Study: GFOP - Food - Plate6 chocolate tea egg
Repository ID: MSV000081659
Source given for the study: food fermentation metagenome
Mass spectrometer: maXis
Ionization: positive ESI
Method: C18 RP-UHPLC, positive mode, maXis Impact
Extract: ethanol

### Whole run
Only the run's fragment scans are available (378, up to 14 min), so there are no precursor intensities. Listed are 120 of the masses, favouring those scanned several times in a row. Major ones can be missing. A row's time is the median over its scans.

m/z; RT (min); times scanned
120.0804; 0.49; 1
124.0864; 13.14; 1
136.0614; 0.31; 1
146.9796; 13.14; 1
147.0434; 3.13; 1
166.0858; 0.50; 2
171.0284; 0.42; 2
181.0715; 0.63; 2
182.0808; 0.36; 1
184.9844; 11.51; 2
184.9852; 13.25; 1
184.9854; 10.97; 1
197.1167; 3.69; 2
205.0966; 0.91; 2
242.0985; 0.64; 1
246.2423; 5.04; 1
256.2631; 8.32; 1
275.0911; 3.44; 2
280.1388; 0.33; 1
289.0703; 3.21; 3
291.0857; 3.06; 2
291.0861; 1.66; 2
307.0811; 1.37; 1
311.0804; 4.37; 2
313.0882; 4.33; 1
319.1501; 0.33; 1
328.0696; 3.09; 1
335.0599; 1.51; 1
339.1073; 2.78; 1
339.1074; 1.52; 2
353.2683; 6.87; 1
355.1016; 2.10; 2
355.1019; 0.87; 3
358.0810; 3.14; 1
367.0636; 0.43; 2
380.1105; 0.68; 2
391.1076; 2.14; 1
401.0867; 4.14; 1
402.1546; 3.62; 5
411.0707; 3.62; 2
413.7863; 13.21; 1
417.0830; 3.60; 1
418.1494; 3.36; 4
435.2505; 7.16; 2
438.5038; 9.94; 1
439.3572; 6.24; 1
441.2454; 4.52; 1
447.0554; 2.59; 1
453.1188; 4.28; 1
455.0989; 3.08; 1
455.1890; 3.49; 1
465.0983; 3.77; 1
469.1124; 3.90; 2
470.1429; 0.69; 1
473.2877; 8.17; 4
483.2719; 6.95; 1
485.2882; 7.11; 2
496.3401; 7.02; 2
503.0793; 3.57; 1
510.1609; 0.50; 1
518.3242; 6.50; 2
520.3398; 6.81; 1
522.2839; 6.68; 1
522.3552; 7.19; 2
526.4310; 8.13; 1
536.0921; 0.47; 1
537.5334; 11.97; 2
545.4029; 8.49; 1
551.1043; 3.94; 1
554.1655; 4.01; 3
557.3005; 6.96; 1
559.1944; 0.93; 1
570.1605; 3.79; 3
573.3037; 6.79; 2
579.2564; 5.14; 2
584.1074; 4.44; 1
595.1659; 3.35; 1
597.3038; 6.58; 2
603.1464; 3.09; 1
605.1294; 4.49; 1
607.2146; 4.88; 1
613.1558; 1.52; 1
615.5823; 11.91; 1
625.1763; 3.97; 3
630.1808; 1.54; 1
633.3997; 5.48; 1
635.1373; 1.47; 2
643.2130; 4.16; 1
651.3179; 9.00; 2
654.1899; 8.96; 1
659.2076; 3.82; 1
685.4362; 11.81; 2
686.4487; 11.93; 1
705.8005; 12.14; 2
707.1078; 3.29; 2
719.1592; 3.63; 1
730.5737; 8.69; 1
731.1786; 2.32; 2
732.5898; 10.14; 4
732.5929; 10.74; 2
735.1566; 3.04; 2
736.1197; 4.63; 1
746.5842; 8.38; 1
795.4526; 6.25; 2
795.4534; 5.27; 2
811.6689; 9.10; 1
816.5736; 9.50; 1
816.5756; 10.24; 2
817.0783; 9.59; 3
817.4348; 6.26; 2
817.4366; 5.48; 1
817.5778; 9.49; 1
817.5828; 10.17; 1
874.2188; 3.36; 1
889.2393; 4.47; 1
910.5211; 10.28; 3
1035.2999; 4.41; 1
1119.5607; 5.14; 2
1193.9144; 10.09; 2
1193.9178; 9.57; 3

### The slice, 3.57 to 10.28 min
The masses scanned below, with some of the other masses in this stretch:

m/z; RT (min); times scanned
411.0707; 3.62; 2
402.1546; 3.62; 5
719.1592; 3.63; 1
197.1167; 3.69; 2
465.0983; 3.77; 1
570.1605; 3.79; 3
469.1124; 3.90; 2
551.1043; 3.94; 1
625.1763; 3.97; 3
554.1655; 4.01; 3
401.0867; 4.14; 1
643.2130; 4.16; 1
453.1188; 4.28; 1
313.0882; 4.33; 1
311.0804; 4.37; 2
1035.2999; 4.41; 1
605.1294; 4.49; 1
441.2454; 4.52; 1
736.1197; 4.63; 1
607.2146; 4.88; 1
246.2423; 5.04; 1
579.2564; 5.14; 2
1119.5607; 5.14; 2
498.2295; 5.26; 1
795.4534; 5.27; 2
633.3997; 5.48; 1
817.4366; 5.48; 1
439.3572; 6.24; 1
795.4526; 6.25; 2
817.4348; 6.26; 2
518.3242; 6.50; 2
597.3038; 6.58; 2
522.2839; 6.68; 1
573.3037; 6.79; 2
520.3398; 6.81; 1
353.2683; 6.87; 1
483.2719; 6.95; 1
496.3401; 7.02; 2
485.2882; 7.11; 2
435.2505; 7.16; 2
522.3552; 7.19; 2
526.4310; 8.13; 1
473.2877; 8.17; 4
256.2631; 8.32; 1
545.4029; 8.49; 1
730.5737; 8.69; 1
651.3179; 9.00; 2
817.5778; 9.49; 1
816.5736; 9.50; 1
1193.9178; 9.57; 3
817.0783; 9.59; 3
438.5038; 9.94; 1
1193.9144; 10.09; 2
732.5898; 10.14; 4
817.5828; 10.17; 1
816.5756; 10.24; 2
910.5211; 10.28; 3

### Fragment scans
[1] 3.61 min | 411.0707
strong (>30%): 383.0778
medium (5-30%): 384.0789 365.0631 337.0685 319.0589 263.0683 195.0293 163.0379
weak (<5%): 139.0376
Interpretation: Tentative formulas, best first: C20H13F2N4O2S+, score 0.87. If C20H13F2N4O2S+: assigned product ions: 383.0778 C19H13F2N4OS+, 365.0631 C19H11F2N4S+. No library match.

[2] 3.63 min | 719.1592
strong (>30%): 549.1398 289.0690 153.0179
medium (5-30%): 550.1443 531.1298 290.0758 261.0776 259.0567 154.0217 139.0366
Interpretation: Ion formula probably C36H31O16+. Confidence 0.70.
Peak formulas, by exact mass: 153.0179: C7H5O4+; 289.0690: C15H13O6+; 290.0758: C15H14O6+•; 549.1398: C29H25O11+

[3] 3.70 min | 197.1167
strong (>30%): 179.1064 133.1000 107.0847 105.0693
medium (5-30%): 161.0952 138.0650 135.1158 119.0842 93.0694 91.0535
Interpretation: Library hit: Loliolide; C11H16O3; [M+H]+; CC12CC(O)CC(C)(C)C1=CC(=O)O2. (Benzofurans).
Peak formulas, by exact mass: 91.0535: C7H7+; 93.0694: C7H9+; 105.0693: C8H9+ loss of C3H8O3; 107.0847: C8H11+ loss of C3H6O3; 119.0842: C9H11+ loss of C2H6O3; 133.1000: C10H13+ loss of CH2O2 + H2O; 135.1158: C10H15+ loss of CH2O3; 161.0952: C11H13O+ loss of 2 H2O; 179.1064: C11H15O2+ loss of H2O

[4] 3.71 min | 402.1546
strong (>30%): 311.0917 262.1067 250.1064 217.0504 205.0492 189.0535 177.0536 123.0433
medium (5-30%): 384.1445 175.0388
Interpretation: Tentative: Puerins I-IV (C21H23NO7, [M+H]+), CCN1C(=O)CCC1c1c(O)cc(O)c2c1OC(c1ccc(O)c(O)c1)C(O)C2, or a close isomer. Belongs to Phenylpropanoids and polyketides > Flavonoids.
Peak formulas, by exact mass: 123.0433: C7H7O2+; 175.0388: C10H7O3+; 177.0536: C10H9O3+; 189.0535: C11H9O3+; 205.0492: C11H9O4+; 250.1064: C13H16NO4+; 262.1067: C14H16NO4+; 311.0917: C18H15O5+ loss of C3H9NO2; 384.1445: C21H22NO6+ loss of H2O

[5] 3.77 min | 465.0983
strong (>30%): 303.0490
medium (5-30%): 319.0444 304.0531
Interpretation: Tentative formulas, best first: C13H23N4NaO11P+, score 0.29; C19H22N4O6PS+, score 0.22. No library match.

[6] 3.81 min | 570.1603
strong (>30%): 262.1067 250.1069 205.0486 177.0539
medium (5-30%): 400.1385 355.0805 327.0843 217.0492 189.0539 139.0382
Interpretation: C28H27NO12, seen as [M+H]+. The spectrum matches Purines V-VIII gallate, CCN1C(=O)CCC1c1c(O)cc(O)c2c1OC(c1cc(O)c(O)c(O)c1)C(OC(=O)c1cc(O)c(O)c(O)c1)C2 (MSI level 2). No standard was run, so an isomer is possible.
Peak formulas, by exact mass: 139.0382: C7H7O3+; 177.0539: C10H9O3+; 189.0539: C11H9O3+; 205.0486: C11H9O4+; 217.0492: C12H9O4+; 250.1069: C13H16NO4+; 262.1067: C14H16NO4+; 327.0843: C18H15O6+; 355.0805: C19H15O7+; 400.1385: C21H22NO7+

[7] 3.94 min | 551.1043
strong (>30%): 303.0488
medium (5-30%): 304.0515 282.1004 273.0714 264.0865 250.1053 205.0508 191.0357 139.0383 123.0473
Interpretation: Ion formula C24H23O15+; adduct and structure open. Confidence 0.98.
Peak formulas, by exact mass: 139.0383: C7H7O3+; 303.0488: C15H11O7+

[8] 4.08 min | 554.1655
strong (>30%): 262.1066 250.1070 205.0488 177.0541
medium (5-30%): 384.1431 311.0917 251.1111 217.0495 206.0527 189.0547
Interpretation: [M+H]+ of C28H27NO11. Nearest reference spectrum Purines I-IV gallate, CCN1C(=O)CCC1c1c(O)cc(O)c2c1OC(c1ccc(O)c(O)c1)C(OC(=O)c1cc(O)c(O)c(O)c1)C2; the fit is partial, so an isomer is as likely.
Peak formulas, by exact mass: 177.0541: C10H9O3+; 189.0547: C11H9O3+; 205.0488: C11H9O4+; 250.1070: C13H16NO4+; 262.1066: C14H16NO4+; 384.1431: C21H22NO6+

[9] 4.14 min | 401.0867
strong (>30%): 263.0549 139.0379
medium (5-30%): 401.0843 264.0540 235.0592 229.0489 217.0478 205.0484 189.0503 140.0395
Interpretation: Ion C20H17O9+, likely [M+H]+ of C20H16O9; structure open. Confidence 0.92. Class: Flavonoids.
Peak formulas, by exact mass: 139.0379: C7H7O3+; 205.0484: C11H9O4+; 217.0478: C12H9O4+; 229.0489: C13H9O4+; 235.0592: C12H11O5+; 263.0549: C13H11O6+; 401.0843: C20H17O9+ precursor
Candidates for C20H16O9 [M+H]+, with the chance of each: Theaflagallin, O=c1cc(C2Oc3cc(O)cc(O)c3CC2O)cc2cc(O)c(O)c(O)c2c1O, p=38%; O=c1ccc2c(C3Oc4cc(O)cc(O)c4CC3O)cc(O)c(O)c2c(O)c1O, p=32%; not listed, p=30%

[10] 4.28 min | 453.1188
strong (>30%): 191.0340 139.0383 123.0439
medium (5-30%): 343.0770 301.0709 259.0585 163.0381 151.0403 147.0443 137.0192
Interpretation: Ion C24H21O9+, likely [M+H]+ of C24H20O9; structure open. Confidence 0.94. Class: Flavonoids.
Peak formulas, by exact mass: 123.0439: C7H7O2+; 139.0383: C7H7O3+; 147.0443: C9H7O2+; 163.0381: C9H7O3+; 191.0340: C10H7O4+; 259.0585: C14H11O5+; 301.0709: C16H13O6+
Candidates for C24H20O9 [M+H]+, with the chance of each: Cinchonain-Ib, O=C1CC(c2ccc(O)c(O)c2)c2c(cc(O)c3c2OC(c2ccc(O)c(O)c2)C(O)C3)O1, p=23%; O=C(C=Cc1ccc(O)c(O)c1)OC1Cc2c(O)cc(O)cc2OC1c1ccc(O)c(O)c1, p=5%; cinchonain Id, O=C1CC(c2ccc(O)c(O)c2)c2c(O)cc3c(c2O1)CC(O)C(c1ccc(O)c(O)c1)O3, p=4%; CC(=O)Oc1ccccc1C(=O)OC1Cc2c(O)cc(O)cc2OC1c1ccc(O)c(O)c1, p=4%; not listed, p=64%

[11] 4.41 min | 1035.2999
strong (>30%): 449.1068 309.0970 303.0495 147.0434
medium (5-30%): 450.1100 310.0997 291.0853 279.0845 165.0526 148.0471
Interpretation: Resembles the [M+H]+ spectrum of camelliquercetiside C (CC1OC(OCC2OC(Oc3c(-c4ccc(O)c(O)c4)oc4cc(O)cc(O)c4c3=O)C(OC(=O)C=Cc3ccc(O)cc3)C(OC3OCC(O)C(O)C3O)C2O)C(O)C(O)C1O, m/z 889.2397); the precursor differs by +C6H10O4. Likely C47H54O26, observed as [M+H]+. Treat the relationship as a lead only.
Peak formulas, by exact mass: 147.0434: C9H7O2+; 279.0845: C14H15O6+; 291.0853: C15H15O6+; 303.0495: C15H11O7+; 309.0970: C15H17O7+; 449.1068: C21H21O11+

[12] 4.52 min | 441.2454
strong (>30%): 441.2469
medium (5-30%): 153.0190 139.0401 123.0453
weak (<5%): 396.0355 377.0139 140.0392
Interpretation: Ion formula probably C21H38NaO8+. This scan alone may not settle the call.

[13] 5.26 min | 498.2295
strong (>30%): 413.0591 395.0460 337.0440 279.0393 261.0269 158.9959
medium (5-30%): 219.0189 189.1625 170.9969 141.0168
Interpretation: No confident formula. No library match.

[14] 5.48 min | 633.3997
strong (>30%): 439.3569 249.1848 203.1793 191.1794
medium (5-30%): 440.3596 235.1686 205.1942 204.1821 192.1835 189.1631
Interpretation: [M+H]+ of C36H56O9; probably Calenduloside E, CC1(C)CCC2(C(=O)O)CCC3(C)C(=CCC4C5(C)CCC(OC6OC(C(=O)O)C(O)C(O)C6O)C(C)(C)C5CCC43C)C2C1 or a near isomer. Confidence 0.79. Class: Prenol lipids.
Peak formulas, by exact mass: 189.1631: C14H21+; 191.1794: C14H23+; 203.1793: C15H23+; 205.1942: C15H25+; 235.1686: C15H23O2+; 249.1848: C16H25O2+; 439.3569: C30H47O2+

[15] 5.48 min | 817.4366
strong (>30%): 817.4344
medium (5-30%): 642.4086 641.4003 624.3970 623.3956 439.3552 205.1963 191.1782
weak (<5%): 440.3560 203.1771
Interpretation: C42H66O14, [M+Na]+: Wedelin or an isomer (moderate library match). CC1(C)CCC2(C(=O)OC3OC(CO)C(O)C(O)C3O)CCC3(C)C(=CCC4C5(C)CCC(OC6OC(C(=O)O)C(O)C(O)C6O)C(C)(C)C5CCC43C)C2C1. (Lipids and lipid-like molecules / Prenol lipids).
Peak formulas, by exact mass: 191.1782: C14H23+; 641.4003: C36H58NaO8+; 817.4344: C42H66NaO14+ precursor

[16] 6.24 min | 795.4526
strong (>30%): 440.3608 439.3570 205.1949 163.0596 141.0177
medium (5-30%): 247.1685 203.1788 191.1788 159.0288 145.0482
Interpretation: Zingibroside R1, CC1(C)CCC2(C(=O)O)CCC3(C)C(=CCC4C5(C)CCC(OC6OC(C(=O)O)C(O)C(O)C6OC6OC(CO)C(O)C(O)C6O)C(C)(C)C5CCC43C)C2C1 or a close isomer (C42H66O14, [M+H]+). Confidence 0.95. Class: Prenol lipids.
Peak formulas, by exact mass: 141.0177: C6H5O4+; 145.0482: C6H9O4+; 159.0288: C6H7O5+; 163.0596: C6H11O5+; 191.1788: C14H23+; 203.1788: C15H23+; 205.1949: C15H25+; 247.1685: C16H23O2+; 439.3570: C30H47O2+
Candidates for C42H66O14 [M+H]+, with the chance of each: Zingibroside R1, CC1(C)CCC2(C(=O)O)CCC3(C)C(=CCC4C5(C)CCC(OC6OC(C(=O)O)C(O)C(O)C6OC6OC(CO)C(O)C(O)C6O)C(C)(C)C5CCC43C)C2C1, p=18%; CC1(C)CCC2(C(=O)O)CCC3(C)C(=CCC4C5(C)CCC(OC6OC(C(=O)O)C(O)C(OC7OC(CO)C(O)C(O)C7O)C6O)C(C)(C)C5CCC43C)C2C1, p=10%; Calendulaglycoside E, CC1(C)CCC2(C(=O)O)CCC3(C)C(=CCC4C5(C)CCC(OC6OC(C(=O)O)C(OC7OC(CO)C(O)C(O)C7O)C(O)C6O)C(C)(C)C5CCC43C)C2C1, p=8%; CC1CCC2(C(=O)OC3OC(CO)C(O)C(O)C3O)CCC3(C)C(=CCC4C5(C)CCC(OC6OC(C(=O)O)C(O)C(O)C6O)C(C)(C)C5CCC43C)C2C1C, p=6%; not listed, p=58%

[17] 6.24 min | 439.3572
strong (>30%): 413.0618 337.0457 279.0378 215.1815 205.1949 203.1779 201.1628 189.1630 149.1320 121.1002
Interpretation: Ion formula C30H47O2+; adduct and structure open. Confidence 1.00. Class: Prenol lipids.
Peak formulas, by exact mass: 121.1002: C9H13+; 149.1320: C11H17+; 189.1630: C14H21+; 201.1628: C15H21+; 203.1779: C15H23+; 205.1949: C15H25+

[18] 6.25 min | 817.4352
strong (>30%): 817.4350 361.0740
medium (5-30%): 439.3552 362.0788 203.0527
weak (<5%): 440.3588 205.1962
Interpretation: Comes out with scan 16, and together they fit one molecule, C42H66O14, as [M+H]+ there and [M+Na]+ here. From this scan alone: [M+Na]+ of C42H66O14. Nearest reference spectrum Olean-12-en-28-oic acid, 3-[(3-O-beta-D-glucopyranosyl-beta-D-glucopyranuronosyl)oxy]-, (3beta)-, CC1(C)CCC2(C(=O)O)CCC3(C)C(=CCC4C5(C)CCC(OC6OC(C(=O)O)C(O)C(OC7OC(CO)C(O)C(O)C7O)C6O)C(C)(C)C5CCC43C)C2C1; the fit is partial, so an isomer is as likely. (Lipids and lipid-like molecules / Prenol lipids).
Peak formulas, by exact mass: 203.0527: C6H12NaO6+; 817.4350: C42H66NaO14+ precursor

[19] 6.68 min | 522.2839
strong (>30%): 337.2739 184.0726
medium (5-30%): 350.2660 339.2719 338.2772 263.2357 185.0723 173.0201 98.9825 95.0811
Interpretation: Tentatively the lipid LPS 18:2 (C24H44NO9P, [M+H]+). Confidence 0.65.
Peak formulas, by exact mass: 173.0201: C3H10O6P+; 184.0726: C5H15NO4P+; 263.2357: C18H31O+; 337.2739: C21H37O3+; 350.2660: C21H36NO3+

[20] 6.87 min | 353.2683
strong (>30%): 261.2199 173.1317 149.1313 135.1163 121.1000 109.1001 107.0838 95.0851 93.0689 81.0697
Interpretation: Ion C21H37O4+, likely [M+H]+ of C21H36O4; structure open. Confidence 0.93.
Peak formulas, by exact mass: 81.0697: C6H9+; 93.0689: C7H9+; 95.0851: C7H11+; 109.1001: C8H13+; 121.1000: C9H13+; 135.1163: C10H15+; 149.1313: C11H17+; 173.1317: C13H17+; 261.2199: C18H29O+ loss of C3H8O3

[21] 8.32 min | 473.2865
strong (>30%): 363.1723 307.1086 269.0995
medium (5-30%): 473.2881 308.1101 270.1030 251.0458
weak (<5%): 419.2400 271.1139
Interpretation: Ion formula probably C26H42NaO6+.

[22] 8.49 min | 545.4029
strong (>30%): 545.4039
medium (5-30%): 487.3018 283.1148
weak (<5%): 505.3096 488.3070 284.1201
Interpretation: Ion formula probably C28H58NaO8+. This ion alone may not settle the call.

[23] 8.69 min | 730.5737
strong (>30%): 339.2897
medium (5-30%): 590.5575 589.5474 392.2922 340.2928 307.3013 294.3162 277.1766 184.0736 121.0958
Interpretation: Ion formula C41H81NO7P+; adduct and structure open. Confidence 0.99. Class: Glycerophospholipids.
Peak formulas, by exact mass: 184.0736: C5H15NO4P+; 339.2897: C21H39O3+; 590.5575: C35H77NO3P+

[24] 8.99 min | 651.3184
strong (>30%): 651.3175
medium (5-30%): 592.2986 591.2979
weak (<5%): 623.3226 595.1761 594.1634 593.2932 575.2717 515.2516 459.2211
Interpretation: Ion C38H43N4O6+, likely [M+H]+ of C38H42N4O6; structure open.

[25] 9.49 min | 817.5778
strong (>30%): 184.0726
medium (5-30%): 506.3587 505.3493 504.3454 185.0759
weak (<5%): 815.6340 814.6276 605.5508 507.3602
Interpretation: Tentatively the lipid PC 36:3;O2 (C44H82NO10P, [M+H]+). What was isolated is the M+1 isotope of that ion. Confidence 0.69.

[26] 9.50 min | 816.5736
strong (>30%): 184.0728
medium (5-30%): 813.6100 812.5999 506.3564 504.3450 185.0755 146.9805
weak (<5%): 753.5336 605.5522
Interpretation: Tentatively the lipid PC 36:3;O2 (C44H82NO10P, [M+H]+). Confidence 0.70.
Peak formulas, by exact mass: 184.0728: C5H15NO4P+; 504.3450: C26H51NO6P+; 506.3564: C26H53NO6P+

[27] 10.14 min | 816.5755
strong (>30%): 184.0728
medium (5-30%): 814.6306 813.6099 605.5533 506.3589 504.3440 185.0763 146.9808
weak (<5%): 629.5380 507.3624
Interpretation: Likely the lipid PC 36:3;O2 (C44H82NO10P, [M+H]+). Confidence 0.84.
Peak formulas, by exact mass: 184.0728: C5H15NO4P+; 504.3440: C26H51NO6P+; 506.3589: C26H53NO6P+

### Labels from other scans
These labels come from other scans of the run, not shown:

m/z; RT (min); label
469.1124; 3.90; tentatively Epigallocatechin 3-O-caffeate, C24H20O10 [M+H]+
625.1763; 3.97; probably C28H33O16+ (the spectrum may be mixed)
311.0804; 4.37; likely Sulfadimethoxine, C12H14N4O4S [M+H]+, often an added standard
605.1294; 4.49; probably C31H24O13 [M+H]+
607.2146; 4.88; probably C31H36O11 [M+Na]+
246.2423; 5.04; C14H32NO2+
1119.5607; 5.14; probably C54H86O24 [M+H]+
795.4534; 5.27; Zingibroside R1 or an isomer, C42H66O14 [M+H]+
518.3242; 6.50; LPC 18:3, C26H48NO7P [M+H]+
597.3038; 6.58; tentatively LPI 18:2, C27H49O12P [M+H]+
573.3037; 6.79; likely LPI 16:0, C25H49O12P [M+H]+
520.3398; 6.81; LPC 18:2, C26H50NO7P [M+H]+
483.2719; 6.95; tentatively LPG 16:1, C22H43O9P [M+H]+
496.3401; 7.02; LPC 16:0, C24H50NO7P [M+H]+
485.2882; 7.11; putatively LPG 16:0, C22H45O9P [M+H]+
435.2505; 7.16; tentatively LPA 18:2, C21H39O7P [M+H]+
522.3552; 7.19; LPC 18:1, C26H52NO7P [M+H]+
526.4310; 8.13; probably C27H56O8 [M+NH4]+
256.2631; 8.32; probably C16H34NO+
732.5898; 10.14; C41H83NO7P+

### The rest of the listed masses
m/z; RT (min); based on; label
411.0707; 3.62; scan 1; unknown
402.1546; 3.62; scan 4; tentatively Puerins I-IV or an isomer, C21H23NO7 [M+H]+
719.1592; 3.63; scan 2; tentatively C36H31O16+
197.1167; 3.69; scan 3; putatively Loliolide, C11H16O3 [M+H]+
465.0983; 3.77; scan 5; unknown
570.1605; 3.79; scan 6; putatively Purines V-VIII gallate, C28H27NO12 [M+H]+
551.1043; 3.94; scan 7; C24H23O15+
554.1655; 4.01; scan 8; tentatively Purines I-IV gallate or an isomer, C28H27NO11 [M+H]+
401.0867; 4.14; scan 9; probably C20H16O9 [M+H]+
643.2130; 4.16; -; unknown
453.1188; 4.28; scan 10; probably C24H20O9 [M+H]+
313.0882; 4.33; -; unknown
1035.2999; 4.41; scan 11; probably C47H54O26 [M+H]+
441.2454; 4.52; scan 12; tentatively C21H38NaO8+
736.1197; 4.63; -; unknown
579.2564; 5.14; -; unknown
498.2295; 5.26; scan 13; unknown
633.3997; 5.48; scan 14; likely Calenduloside E or an isomer, C36H56O9 [M+H]+
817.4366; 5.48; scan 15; tentatively Wedelin or an isomer, C42H66O14 [M+Na]+
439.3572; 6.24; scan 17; C30H47O2+
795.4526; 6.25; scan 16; Zingibroside R1 or an isomer, C42H66O14 [M+H]+
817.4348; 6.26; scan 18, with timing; tentatively Olean-12-en-28-oic acid, 3-[(3-O-beta-D-glucopyranosyl-beta-D-glucopyranuronosyl)oxy]-, (3beta)- or an isomer, C42H66O14 [M+Na]+, though it may just be [M+Na]+ of the molecule that gives 795.4526 (Zingibroside R1 or an isomer)
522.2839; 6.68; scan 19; tentatively LPS 18:2, C24H44NO9P [M+H]+
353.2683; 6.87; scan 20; probably C21H36O4 [M+H]+
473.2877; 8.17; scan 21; tentatively C26H42NaO6+
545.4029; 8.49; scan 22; tentatively C28H58NaO8+
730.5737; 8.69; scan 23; C41H81NO7P+
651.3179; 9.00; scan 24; probably C38H42N4O6 [M+H]+
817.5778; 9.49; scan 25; perhaps an isotope peak of C44H83NO10P+
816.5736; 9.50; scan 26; tentatively PC 36:3;O2, C44H82NO10P [M+H]+
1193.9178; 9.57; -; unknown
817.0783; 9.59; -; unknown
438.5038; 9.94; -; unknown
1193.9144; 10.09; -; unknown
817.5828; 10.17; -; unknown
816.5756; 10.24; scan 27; likely PC 36:3;O2, C44H82NO10P [M+H]+
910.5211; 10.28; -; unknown